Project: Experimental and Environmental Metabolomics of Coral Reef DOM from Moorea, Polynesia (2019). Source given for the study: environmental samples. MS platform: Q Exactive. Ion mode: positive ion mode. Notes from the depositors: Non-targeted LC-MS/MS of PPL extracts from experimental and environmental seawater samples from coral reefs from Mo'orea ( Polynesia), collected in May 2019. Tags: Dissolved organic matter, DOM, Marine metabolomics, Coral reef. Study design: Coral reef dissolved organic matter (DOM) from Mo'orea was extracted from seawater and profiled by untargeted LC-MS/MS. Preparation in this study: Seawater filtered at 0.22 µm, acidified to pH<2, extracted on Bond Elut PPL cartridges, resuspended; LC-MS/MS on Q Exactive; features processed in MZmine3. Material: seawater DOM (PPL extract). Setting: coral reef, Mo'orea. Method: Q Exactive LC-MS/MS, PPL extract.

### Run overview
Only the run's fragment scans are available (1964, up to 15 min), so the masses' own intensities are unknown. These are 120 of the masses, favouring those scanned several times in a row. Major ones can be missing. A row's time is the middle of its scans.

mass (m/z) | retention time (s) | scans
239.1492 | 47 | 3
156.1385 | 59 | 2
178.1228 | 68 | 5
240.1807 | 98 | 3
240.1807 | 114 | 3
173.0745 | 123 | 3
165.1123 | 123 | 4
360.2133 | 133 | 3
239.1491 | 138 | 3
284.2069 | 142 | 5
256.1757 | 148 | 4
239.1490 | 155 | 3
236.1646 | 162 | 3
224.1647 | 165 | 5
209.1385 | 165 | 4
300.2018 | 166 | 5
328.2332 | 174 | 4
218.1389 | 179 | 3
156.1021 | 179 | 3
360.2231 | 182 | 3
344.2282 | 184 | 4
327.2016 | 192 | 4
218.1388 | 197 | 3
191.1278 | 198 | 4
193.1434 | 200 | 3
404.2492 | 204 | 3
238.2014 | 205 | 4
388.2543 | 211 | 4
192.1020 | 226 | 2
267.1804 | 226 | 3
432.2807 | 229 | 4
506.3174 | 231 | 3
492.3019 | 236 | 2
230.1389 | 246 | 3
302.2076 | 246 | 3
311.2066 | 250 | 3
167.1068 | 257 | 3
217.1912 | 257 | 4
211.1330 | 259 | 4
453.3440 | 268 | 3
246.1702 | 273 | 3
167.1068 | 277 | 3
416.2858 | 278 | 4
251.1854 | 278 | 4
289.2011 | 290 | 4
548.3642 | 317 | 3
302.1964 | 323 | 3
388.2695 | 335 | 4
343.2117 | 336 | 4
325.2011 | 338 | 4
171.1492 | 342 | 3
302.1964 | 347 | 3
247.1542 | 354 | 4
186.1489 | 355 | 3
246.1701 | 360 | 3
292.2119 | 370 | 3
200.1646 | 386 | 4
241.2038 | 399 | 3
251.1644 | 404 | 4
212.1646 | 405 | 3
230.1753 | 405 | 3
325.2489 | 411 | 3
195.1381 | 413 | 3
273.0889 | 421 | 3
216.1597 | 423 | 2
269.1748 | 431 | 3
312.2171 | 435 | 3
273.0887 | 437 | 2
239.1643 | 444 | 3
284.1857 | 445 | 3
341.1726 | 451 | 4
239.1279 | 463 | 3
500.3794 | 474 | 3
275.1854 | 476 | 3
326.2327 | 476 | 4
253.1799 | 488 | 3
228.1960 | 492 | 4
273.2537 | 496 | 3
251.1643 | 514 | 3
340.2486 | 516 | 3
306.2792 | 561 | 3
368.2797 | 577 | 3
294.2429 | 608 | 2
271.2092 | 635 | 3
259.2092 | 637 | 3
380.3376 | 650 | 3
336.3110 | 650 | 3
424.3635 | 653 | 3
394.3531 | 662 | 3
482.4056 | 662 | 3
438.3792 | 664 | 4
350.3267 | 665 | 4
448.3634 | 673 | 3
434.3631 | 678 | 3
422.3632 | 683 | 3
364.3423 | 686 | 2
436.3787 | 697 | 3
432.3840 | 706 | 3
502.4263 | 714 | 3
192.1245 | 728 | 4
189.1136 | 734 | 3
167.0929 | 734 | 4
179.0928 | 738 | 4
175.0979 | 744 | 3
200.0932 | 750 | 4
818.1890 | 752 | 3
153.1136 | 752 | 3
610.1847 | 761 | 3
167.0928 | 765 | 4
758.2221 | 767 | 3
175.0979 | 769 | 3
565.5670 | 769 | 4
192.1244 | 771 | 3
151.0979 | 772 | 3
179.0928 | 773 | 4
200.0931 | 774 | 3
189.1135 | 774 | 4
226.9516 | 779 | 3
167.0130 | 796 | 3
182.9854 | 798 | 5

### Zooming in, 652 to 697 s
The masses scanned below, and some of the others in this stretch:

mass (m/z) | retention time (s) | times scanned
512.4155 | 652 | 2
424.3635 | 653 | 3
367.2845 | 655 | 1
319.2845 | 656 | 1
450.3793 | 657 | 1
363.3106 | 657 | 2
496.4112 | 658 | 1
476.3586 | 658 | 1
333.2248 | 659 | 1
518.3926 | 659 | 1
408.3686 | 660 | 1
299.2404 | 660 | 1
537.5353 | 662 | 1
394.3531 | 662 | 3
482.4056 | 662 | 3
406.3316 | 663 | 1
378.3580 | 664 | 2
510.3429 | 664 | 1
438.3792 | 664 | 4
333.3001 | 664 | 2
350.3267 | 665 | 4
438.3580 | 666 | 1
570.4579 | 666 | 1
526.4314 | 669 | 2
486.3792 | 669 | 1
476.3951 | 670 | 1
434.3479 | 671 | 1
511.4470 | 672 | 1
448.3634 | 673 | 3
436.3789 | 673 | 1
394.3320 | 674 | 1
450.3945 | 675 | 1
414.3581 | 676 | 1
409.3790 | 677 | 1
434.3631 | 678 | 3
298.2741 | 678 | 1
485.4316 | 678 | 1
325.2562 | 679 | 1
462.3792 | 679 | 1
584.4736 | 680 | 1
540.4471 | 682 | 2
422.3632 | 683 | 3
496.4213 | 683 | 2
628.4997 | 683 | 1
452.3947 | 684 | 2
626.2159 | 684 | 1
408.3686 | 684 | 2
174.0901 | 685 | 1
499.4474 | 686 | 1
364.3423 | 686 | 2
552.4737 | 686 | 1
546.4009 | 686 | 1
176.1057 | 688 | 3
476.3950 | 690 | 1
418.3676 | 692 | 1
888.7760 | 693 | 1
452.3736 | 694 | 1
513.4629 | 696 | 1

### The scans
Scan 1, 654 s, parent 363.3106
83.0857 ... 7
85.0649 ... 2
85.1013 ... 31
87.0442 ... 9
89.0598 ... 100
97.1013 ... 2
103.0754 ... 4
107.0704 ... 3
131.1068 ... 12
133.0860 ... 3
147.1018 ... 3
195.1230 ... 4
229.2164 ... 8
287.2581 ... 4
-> Composition C20H43O5+; not identified further. Estimated probability 1.00. Class: Organooxygen compounds.
Peak assignments:
  83.0857 C6H11+
  85.1013 C6H13+
  87.0442 C4H7O2+
  131.1068 C7H15O2+
  195.1230 C8H19O5+ loss of C12H24
  229.2164 C14H29O2+ loss of C6H14O3
  287.2581 C17H35O3+ loss of C3H8O2

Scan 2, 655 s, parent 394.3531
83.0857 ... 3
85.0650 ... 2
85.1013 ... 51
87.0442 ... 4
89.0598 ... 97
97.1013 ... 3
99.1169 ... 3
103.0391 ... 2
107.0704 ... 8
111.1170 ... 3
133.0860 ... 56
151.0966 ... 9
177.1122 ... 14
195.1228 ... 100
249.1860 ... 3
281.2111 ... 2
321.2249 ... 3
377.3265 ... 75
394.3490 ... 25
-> C21H48NO5+; most likely C21H44O5 as [M+NH4]+. No structure assigned. Estimated probability 0.99. Class: Organooxygen compounds.
Ranked candidates for C21H44O5 [M+NH4]+:
  39% 2-[2-[2-(2-tridecoxyethoxy)ethoxy]ethoxy]ethanol, CCCCCCCCCCCCCOCCOCCOCCOCCO
  11% 2-[2-[2-[2-(11-methyldodecoxy)ethoxy]ethoxy]ethoxy]ethanol, CC(C)CCCCCCCCCCOCCOCCOCCOCCO
  3% CCCCCCCCCC(C)CCOCCOCCOCCOCCO (in silico)
  47% not listed
Peak assignments:
  85.1013 C6H13+
  107.0704 C4H11O3+
  151.0966 C6H15O4+
  195.1228 C8H19O5+ loss of C13H29N
  377.3265 C21H45O5+ loss of NH3
  394.3490 C21H48NO5+ precursor

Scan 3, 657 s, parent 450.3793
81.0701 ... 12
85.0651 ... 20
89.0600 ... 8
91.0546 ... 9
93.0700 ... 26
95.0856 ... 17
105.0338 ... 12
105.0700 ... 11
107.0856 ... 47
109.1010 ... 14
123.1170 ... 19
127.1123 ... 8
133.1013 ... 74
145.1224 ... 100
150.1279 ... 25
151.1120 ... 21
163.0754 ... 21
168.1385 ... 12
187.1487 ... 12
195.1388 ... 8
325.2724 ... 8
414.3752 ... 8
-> Ion formula probably C24H52NO6+. Another ion of the same compound would help confirm this. Estimated probability 0.89.
Peak assignments:
  81.0701 C6H9+
  85.0651 C5H9O+
  91.0546 C7H7+
  93.0700 C7H9+
  95.0856 C7H11+
  105.0338 C7H5O+
  105.0700 C8H9+
  107.0856 C8H11+
  109.1010 C8H13+
  123.1170 C9H15+
  127.1123 C8H15O+
  133.1013 C10H13+
  145.1224 C8H17O2+
  150.1279 C10H16N+
  151.1120 C10H15O+
  163.0754 C10H11O2+
  168.1385 C10H18NO+
  187.1487 C14H19+
  195.1388 C12H19O2+

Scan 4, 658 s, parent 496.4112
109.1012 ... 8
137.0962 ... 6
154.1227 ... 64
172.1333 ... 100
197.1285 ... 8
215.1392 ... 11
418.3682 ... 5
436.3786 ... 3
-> Ion formula probably C28H54N3O4+. Estimated probability 0.69.
Peak assignments:
  109.1012 C8H13+
  137.0962 C9H13O+
  154.1227 C9H16NO+
  172.1333 C9H18NO2+
  197.1285 C10H17N2O2+
  215.1392 C10H19N2O3+
  418.3682 C27H48NO2+ loss of CH6N2O2

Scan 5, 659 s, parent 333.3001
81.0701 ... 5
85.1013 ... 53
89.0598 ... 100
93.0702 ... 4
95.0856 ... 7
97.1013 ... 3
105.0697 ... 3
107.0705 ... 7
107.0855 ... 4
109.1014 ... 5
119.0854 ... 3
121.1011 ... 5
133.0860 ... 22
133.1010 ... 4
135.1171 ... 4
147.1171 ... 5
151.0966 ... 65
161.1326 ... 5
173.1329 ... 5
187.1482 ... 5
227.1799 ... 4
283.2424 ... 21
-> Composition C19H41O4+; not identified further. Estimated probability 1.00. Class: Organooxygen compounds. Possibly formed in the source.
Peak assignments:
  81.0701 C6H9+
  85.1013 C6H13+
  95.0856 C7H11+
  107.0705 C4H11O3+
  109.1014 C8H13+
  121.1011 C9H13+
  133.1010 C10H13+
  135.1171 C10H15+
  147.1171 C11H15+
  151.0966 C6H15O4+ loss of C13H26
  161.1326 C12H17+

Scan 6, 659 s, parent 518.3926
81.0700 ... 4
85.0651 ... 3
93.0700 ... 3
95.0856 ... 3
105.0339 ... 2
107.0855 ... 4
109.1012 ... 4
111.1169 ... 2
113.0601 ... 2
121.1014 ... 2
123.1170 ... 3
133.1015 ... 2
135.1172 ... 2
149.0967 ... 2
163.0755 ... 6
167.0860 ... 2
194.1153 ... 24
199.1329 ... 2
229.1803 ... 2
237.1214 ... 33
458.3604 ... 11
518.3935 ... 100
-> Ion formula probably C28H53N3NaO4+. Estimated probability 0.69.
Peak assignments:
  81.0700 C6H9+
  85.0651 C5H9O+
  93.0700 C7H9+
  95.0856 C7H11+
  105.0339 C7H5O+
  107.0855 C8H11+
  109.1012 C8H13+
  111.1169 C8H15+
  113.0601 C6H9O2+
  121.1014 C9H13+
  123.1170 C9H15+
  133.1015 C10H13+
  135.1172 C10H15+
  149.0967 C10H13O+
  163.0755 C10H11O2+
  167.0860 C13H11+
  194.1153 C9H17NNaO2+
  199.1329 C11H19O3+
  229.1803 C13H25O3+
  237.1214 C10H18N2NaO3+
  458.3604 C27H49NNaO3+ loss of CH4N2O
  518.3935 C28H53N3NaO4+ precursor

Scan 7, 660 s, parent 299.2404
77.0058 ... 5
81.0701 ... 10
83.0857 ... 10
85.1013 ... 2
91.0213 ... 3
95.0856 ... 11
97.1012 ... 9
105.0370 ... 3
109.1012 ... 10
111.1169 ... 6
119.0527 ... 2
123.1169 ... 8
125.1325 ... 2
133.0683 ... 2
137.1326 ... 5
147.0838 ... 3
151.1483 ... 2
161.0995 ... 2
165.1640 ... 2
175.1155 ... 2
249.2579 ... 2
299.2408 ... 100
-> C18H35OS+; most likely C18H34OS as [M+H]+. No structure assigned. Estimated probability 0.91.
Peak assignments:
  77.0058 C2H5OS+
  81.0701 C6H9+
  83.0857 C6H11+
  85.1013 C6H13+
  91.0213 C3H7OS+
  95.0856 C7H11+
  97.1012 C7H13+
  105.0370 C4H9OS+ loss of C14H26
  109.1012 C8H13+ loss of C10H22OS
  111.1169 C8H15+ loss of C10H20OS
  119.0527 C5H11OS+ loss of C13H24
  123.1169 C9H15+ loss of C9H20OS
  125.1325 C9H17+ loss of C9H18OS
  133.0683 C6H13OS+ loss of C12H22
  137.1326 C10H17+ loss of C8H18OS
  147.0838 C7H15OS+ loss of C11H20
  151.1483 C11H19+ loss of C7H16OS
  161.0995 C8H17OS+ loss of C10H18
  165.1640 C12H21+ loss of C6H14OS
  175.1155 C9H19OS+ loss of C9H16
  249.2579 C18H33+ loss of H2OS
  299.2408 C18H35OS+ precursor

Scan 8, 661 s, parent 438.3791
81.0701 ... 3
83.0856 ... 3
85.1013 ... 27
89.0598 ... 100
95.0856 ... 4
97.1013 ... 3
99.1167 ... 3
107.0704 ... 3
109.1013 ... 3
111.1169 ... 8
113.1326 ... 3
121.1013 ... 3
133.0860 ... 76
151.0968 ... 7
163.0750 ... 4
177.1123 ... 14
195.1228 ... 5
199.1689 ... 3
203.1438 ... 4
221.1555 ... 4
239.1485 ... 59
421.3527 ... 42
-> C23H52NO6+; most likely C23H48O6 as [M+NH4]+. No structure assigned. Estimated probability 0.97. Class: Organooxygen compounds.
Peak assignments:
  85.1013 C6H13+
  111.1169 C8H15+
  151.0968 C6H15O4+
  195.1228 C8H19O5+
  239.1485 C10H23O6+ loss of C13H29N
  421.3527 C23H49O6+ loss of NH3

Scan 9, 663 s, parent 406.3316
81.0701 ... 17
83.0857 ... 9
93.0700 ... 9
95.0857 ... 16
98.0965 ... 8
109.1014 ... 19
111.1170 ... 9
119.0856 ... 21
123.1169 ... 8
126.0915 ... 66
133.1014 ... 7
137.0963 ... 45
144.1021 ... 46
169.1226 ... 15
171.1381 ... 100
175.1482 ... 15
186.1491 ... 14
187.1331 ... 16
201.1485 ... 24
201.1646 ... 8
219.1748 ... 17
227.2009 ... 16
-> C25H44NO3+; most likely C25H43NO3 as [M+H]+. No structure assigned. Estimated probability 0.80.
Peak assignments:
  81.0701 C6H9+
  83.0857 C6H11+
  93.0700 C7H9+
  95.0857 C7H11+
  98.0965 C6H12N+
  109.1014 C8H13+
  111.1170 C8H15+
  119.0856 C9H11+
  123.1169 C9H15+
  126.0915 C7H12NO+
  133.1014 C10H13+
  137.0963 C9H13O+
  144.1021 C7H14NO2+
  169.1226 C10H17O2+
  171.1381 C10H19O2+
  175.1482 C13H19+
  186.1491 C10H20NO2+
  187.1331 C10H19O3+
  201.1485 C11H21O3+
  201.1646 C15H21+
  219.1748 C15H23O+ loss of C10H21NO2
  227.2009 C14H27O2+ loss of C11H17NO

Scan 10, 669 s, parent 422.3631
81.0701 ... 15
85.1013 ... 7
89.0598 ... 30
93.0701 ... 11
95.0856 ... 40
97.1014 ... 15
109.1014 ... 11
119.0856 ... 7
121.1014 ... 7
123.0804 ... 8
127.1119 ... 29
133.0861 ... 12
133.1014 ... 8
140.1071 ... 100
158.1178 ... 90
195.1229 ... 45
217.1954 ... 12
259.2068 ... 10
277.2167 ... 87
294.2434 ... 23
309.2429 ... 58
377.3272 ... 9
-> C26H48NO3+; most likely C26H47NO3 as [M+H]+. No structure assigned. Estimated probability 0.84.
Peak assignments:
  81.0701 C6H9+
  85.1013 C6H13+
  93.0701 C7H9+
  95.0856 C7H11+
  97.1014 C7H13+
  109.1014 C8H13+
  119.0856 C9H11+
  121.1014 C9H13+
  123.0804 C8H11O+
  127.1119 C8H15O+
  133.1014 C10H13+
  140.1071 C8H14NO+
  158.1178 C8H16NO2+
  217.1954 C16H25+
  277.2167 C18H29O2+ loss of C8H19NO
  294.2434 C18H32NO2+ loss of C8H16O
  309.2429 C19H33O3+ loss of C7H15N

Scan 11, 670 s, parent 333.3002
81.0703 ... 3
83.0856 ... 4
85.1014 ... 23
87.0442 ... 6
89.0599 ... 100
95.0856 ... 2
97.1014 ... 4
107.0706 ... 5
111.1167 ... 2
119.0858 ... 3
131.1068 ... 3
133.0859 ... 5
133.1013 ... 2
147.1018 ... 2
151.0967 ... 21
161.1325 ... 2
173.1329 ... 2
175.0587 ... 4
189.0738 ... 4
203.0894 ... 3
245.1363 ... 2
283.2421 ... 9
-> Tentatively 2-[2-(2-tridecoxyethoxy)ethoxy]ethanol, CCCCCCCCCCCCCOCCOCCOCCO or a related isomer (C19H40O4, [M+H]+). Estimated probability 0.51. Class: Organooxygen compounds.
Ranked candidates for C19H40O4 [M+H]+:
  18% 2-[2-(2-tridecoxyethoxy)ethoxy]ethanol, CCCCCCCCCCCCCOCCOCCOCCO
  82% not listed
Peak assignments:
  83.0856 C6H11+
  85.1014 C6H13+
  87.0442 C4H7O2+
  97.1014 C7H13+
  107.0706 C4H11O3+
  151.0967 C6H15O4+ loss of C13H26

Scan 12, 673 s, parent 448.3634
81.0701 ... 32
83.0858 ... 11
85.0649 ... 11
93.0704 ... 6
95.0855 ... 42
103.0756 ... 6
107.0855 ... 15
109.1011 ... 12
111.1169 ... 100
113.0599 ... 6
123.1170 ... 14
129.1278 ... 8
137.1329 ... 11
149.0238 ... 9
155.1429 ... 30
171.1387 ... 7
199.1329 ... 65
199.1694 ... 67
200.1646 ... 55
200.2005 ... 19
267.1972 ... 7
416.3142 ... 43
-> Composition C24H50NO6+; not identified further. A better scan would help confirm this. Estimated probability 0.96.
Peak assignments:
  81.0701 C6H9+
  83.0858 C6H11+
  85.0649 C5H9O+
  93.0704 C7H9+
  95.0855 C7H11+
  103.0756 C5H11O2+
  107.0855 C8H11+
  109.1011 C8H13+
  111.1169 C8H15+
  113.0599 C6H9O2+
  123.1170 C9H15+
  129.1278 C8H17O+
  137.1329 C10H17+
  155.1429 C10H19O+
  171.1387 C10H19O2+
  199.1329 C11H19O3+
  199.1694 C12H23O2+
  200.1646 C11H22NO2+
  200.2005 C12H26NO+

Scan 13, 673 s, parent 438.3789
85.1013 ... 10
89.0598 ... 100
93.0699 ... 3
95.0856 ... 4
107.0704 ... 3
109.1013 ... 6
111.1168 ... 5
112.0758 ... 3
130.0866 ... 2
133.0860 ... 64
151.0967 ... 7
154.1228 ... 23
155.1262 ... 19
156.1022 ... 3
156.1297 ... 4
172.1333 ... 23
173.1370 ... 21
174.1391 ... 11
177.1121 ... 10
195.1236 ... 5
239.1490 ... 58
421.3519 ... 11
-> Ion formula probably C23H52NO6+. Estimated probability 0.57. Class: Organooxygen compounds.
Peak assignments:
  85.1013 C6H13+
  109.1013 C8H13+
  111.1168 C8H15+
  151.0967 C6H15O4+
  154.1228 C9H16NO+
  172.1333 C9H18NO2+
  195.1236 C8H19O5+
  239.1490 C10H23O6+ loss of C13H29N
  421.3519 C23H49O6+ loss of NH3

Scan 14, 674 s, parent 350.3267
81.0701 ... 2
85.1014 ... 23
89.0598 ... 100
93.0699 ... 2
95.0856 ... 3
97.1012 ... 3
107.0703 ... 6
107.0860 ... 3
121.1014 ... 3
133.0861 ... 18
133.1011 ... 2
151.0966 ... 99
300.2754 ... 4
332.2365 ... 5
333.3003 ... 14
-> Elutes with scan 11, and the two masses fit one molecule, C19H40O4, as [M+H]+ there and [M+NH4]+ here. Tentatively 2-[2-(2-tridecoxyethoxy)ethoxy]ethanol, CCCCCCCCCCCCCOCCOCCOCCO or a related isomer (C19H40O4, [M+NH4]+). Estimated probability 0.58. Class: Organooxygen compounds.
Peak assignments:
  85.1014 C6H13+
  107.0703 C4H11O3+
  151.0966 C6H15O4+ loss of C13H29N
  333.3003 C19H41O4+ loss of NH3

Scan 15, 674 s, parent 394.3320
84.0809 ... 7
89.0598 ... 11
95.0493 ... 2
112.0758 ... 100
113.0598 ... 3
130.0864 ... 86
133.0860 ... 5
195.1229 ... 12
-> Ion formula probably C24H44NO3+. Estimated probability 0.85.
Peak assignments:
  84.0809 C5H10N+
  112.0758 C6H10NO+
  130.0864 C6H12NO2+

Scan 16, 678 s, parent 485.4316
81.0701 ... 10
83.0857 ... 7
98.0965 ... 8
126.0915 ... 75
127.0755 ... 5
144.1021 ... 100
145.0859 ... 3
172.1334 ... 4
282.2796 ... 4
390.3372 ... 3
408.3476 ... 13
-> Ion formula probably C28H57N2O4+. Estimated probability 0.55.
Peak assignments:
  81.0701 C6H9+
  83.0857 C6H11+
  98.0965 C6H12N+
  126.0915 C7H12NO+
  127.0755 C7H11O2+
  144.1021 C7H14NO2+
  408.3476 C25H46NO3+

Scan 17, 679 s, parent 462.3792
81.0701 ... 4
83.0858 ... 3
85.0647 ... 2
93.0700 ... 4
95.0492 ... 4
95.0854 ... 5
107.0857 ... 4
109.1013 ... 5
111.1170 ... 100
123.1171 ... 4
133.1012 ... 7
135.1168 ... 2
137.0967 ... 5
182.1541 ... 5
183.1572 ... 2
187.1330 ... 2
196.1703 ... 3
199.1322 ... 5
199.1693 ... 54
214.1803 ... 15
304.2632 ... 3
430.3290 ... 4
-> Ion formula probably C25H52NO6+. A better scan would help confirm this. Estimated probability 0.71.
Peak assignments:
  93.0700 C7H9+
  95.0854 C7H11+
  109.1013 C8H13+
  111.1170 C8H15+
  123.1171 C9H15+
  133.1012 C10H13+
  137.0967 C9H13O+
  182.1541 C11H20NO+
  199.1322 C11H19O3+
  199.1693 C12H23O2+
  214.1803 C12H24NO2+

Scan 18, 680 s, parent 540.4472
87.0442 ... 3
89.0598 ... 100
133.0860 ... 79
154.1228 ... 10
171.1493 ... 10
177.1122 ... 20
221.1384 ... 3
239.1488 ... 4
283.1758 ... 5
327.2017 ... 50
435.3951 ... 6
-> Tentatively CCCCCCCCCCCCCCOCCOCCOCCOCCOCCOCCOCCO or a related isomer (C28H58O8, [M+NH4]+). Estimated probability 0.60. Class: Organooxygen compounds.
Peak assignments:
  154.1228 C9H16NO+
  239.1488 C10H23O6+
  283.1758 C12H27O7+
  327.2017 C14H31O8+

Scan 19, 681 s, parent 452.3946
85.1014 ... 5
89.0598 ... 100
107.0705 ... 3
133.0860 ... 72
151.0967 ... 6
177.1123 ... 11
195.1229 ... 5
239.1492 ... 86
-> [M+NH4]+ of C24H50O6; probably CCCCCCCCCCCCCCOCCOCCOCCOCCOCCO or a near isomer. Estimated probability 0.75.
Peak assignments:
  85.1014 C6H13+
  151.0967 C6H15O4+
  195.1229 C8H19O5+
  239.1492 C10H23O6+

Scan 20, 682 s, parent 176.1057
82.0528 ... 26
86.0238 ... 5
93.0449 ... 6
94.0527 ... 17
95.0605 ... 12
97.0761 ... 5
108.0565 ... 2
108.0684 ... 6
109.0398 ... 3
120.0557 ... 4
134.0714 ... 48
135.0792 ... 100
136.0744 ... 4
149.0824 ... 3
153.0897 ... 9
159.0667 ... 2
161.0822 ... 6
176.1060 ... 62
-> Low-mass fragments fit 161.0822 C8H9N4+, 134.0714 C7H8N3+. No confident formula. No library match.

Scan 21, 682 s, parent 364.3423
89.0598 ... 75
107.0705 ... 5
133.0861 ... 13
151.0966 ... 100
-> Tentatively 2-[2-(2-tetradecoxyethoxy)ethoxy]ethanol, CCCCCCCCCCCCCCOCCOCCOCCO or a related isomer (C20H42O4, [M+NH4]+). Estimated probability 0.60. Class: Organooxygen compounds.
Peak assignments:
  107.0705 C4H11O3+
  151.0966 C6H15O4+

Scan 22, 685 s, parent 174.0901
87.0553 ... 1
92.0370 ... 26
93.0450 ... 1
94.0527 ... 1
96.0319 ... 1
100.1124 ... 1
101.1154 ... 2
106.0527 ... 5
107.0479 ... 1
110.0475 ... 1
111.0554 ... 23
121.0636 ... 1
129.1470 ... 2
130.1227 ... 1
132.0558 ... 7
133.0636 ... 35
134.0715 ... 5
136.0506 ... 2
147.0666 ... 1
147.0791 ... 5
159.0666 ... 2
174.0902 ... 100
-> Precursor loses HCN to 147.0791. Low-mass fragments fit 134.0715 C7H8N3+, 132.0558 C7H6N3+. No confident formula. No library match.

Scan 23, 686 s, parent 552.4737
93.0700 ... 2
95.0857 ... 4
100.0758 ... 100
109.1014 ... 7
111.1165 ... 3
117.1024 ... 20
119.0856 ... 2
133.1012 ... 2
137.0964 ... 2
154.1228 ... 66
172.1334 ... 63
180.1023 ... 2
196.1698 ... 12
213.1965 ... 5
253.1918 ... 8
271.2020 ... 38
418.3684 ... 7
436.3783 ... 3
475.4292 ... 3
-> Ion formula probably C32H62N3O4+. Another ion of the same compound would help confirm this. Estimated probability 0.78.
Peak assignments:
  100.0758 C5H10NO+
  109.1014 C8H13+
  117.1024 C5H13N2O+
  154.1228 C9H16NO+
  172.1334 C9H18NO2+
  196.1698 C12H22NO+
  213.1965 C12H25N2O+
  253.1918 C14H25N2O2+
  271.2020 C14H27N2O3+
  418.3684 C27H48NO2+ loss of C5H14N2O2

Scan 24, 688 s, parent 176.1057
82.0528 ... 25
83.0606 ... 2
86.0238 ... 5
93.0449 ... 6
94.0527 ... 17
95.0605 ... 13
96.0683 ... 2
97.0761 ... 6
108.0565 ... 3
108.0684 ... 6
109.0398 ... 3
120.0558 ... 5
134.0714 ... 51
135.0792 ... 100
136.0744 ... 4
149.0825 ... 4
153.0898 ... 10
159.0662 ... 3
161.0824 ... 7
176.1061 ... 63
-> Low-mass fragments fit 161.0824 C8H9N4+, 134.0714 C7H8N3+, 120.0558 C6H6N3+. No confident formula. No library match.

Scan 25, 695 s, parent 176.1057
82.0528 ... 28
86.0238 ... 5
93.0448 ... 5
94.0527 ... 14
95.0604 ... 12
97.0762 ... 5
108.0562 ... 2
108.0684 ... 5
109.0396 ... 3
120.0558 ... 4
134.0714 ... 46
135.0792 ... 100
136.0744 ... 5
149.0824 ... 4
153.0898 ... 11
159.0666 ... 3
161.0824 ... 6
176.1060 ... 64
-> Low-mass fragments fit 161.0824 C8H9N4+, 134.0714 C7H8N3+. No confident formula. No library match.

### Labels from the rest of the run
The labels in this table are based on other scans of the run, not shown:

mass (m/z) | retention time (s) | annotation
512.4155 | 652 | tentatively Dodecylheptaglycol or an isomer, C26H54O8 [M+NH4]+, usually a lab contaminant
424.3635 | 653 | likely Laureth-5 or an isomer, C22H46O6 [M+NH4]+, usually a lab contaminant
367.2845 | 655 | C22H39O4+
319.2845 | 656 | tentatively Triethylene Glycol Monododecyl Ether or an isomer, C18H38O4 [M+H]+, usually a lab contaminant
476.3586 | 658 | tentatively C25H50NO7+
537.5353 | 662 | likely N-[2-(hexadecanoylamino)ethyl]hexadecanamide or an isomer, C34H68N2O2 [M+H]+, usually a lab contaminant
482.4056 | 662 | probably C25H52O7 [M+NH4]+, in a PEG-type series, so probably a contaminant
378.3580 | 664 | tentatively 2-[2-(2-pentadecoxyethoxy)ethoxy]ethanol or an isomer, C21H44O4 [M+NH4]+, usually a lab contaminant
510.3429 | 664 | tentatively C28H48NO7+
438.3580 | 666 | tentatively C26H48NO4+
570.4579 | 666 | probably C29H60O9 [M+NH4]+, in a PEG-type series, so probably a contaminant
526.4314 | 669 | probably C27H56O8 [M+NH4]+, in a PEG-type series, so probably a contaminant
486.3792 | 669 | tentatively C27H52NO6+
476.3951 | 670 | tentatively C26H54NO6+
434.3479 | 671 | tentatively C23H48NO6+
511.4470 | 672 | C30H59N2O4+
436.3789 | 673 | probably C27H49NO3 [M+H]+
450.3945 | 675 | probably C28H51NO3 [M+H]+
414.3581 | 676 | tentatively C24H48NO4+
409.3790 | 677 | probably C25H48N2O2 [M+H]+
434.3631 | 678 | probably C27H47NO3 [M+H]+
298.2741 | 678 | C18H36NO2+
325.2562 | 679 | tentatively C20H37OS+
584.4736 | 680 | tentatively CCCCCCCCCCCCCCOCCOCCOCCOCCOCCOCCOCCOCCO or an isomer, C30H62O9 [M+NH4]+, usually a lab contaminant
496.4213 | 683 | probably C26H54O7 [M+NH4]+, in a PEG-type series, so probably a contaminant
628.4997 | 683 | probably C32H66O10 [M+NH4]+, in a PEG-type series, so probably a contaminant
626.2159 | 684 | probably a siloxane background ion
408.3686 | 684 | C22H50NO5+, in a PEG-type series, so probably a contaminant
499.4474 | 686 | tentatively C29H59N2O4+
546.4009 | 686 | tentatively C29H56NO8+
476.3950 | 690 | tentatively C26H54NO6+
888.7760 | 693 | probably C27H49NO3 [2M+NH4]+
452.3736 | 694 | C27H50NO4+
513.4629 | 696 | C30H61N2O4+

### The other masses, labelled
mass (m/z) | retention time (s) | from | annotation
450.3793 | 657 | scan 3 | tentatively C24H52NO6+
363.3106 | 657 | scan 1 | C20H43O5+
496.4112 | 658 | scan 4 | tentatively C28H54N3O4+
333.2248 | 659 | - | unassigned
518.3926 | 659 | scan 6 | tentatively C28H53N3NaO4+
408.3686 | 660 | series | likely an ethoxylated polymer, in a series 44.026 Da apart in neutral mass
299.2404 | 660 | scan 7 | probably C18H34OS [M+H]+
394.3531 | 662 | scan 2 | probably C21H44O5 [M+NH4]+, in a PEG-type series, so probably a contaminant
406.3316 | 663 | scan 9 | probably C25H43NO3 [M+H]+
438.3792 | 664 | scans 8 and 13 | probably C23H48O6 [M+NH4]+, in a PEG-type series, so probably a contaminant
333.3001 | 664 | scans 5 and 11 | tentatively 2-[2-(2-tridecoxyethoxy)ethoxy]ethanol or an isomer, C19H40O4 [M+H]+, usually a lab contaminant
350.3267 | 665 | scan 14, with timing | probably [M+NH4]+ of the molecule that gives 333.3001 (tentatively 2-[2-(2-tridecoxyethoxy)ethoxy]ethanol or an isomer), usually a lab contaminant
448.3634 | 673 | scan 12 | probably C24H50NO6+
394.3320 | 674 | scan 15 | tentatively C24H44NO3+
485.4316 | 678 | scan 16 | tentatively C28H57N2O4+
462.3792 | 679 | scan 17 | tentatively C25H52NO6+
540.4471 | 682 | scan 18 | tentatively CCCCCCCCCCCCCCOCCOCCOCCOCCOCCOCCOCCO or an isomer, C28H58O8 [M+NH4]+, usually a lab contaminant
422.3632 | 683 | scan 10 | probably C26H47NO3 [M+H]+
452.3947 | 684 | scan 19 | likely CCCCCCCCCCCCCCOCCOCCOCCOCCOCCO or an isomer, C24H50O6 [M+NH4]+, usually a lab contaminant
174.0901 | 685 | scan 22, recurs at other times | unassigned (perhaps background, or a peak's tail)
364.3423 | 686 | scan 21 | tentatively 2-[2-(2-tetradecoxyethoxy)ethoxy]ethanol or an isomer, C20H42O4 [M+NH4]+, usually a lab contaminant
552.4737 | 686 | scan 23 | tentatively C32H62N3O4+
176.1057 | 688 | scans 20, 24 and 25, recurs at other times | unassigned (perhaps background, or a peak's tail)
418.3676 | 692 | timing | probably [M+H-H2O]+ of the molecule that gives 888.7760 (C27H49NO3)

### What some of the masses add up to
- At 664 s, 2 masses probably come from one molecule, tentatively 2-[2-(2-tridecoxyethoxy)ethoxy]ethanol or an isomer (C19H40O4), usually a lab contaminant: 333.3001 [M+H]+ and 350.3267 [M+NH4]+.
- At 693 s, 2 masses probably come from one molecule, C27H49NO3: 888.7760 [2M+NH4]+ and 418.3676 [M+H-H2O]+.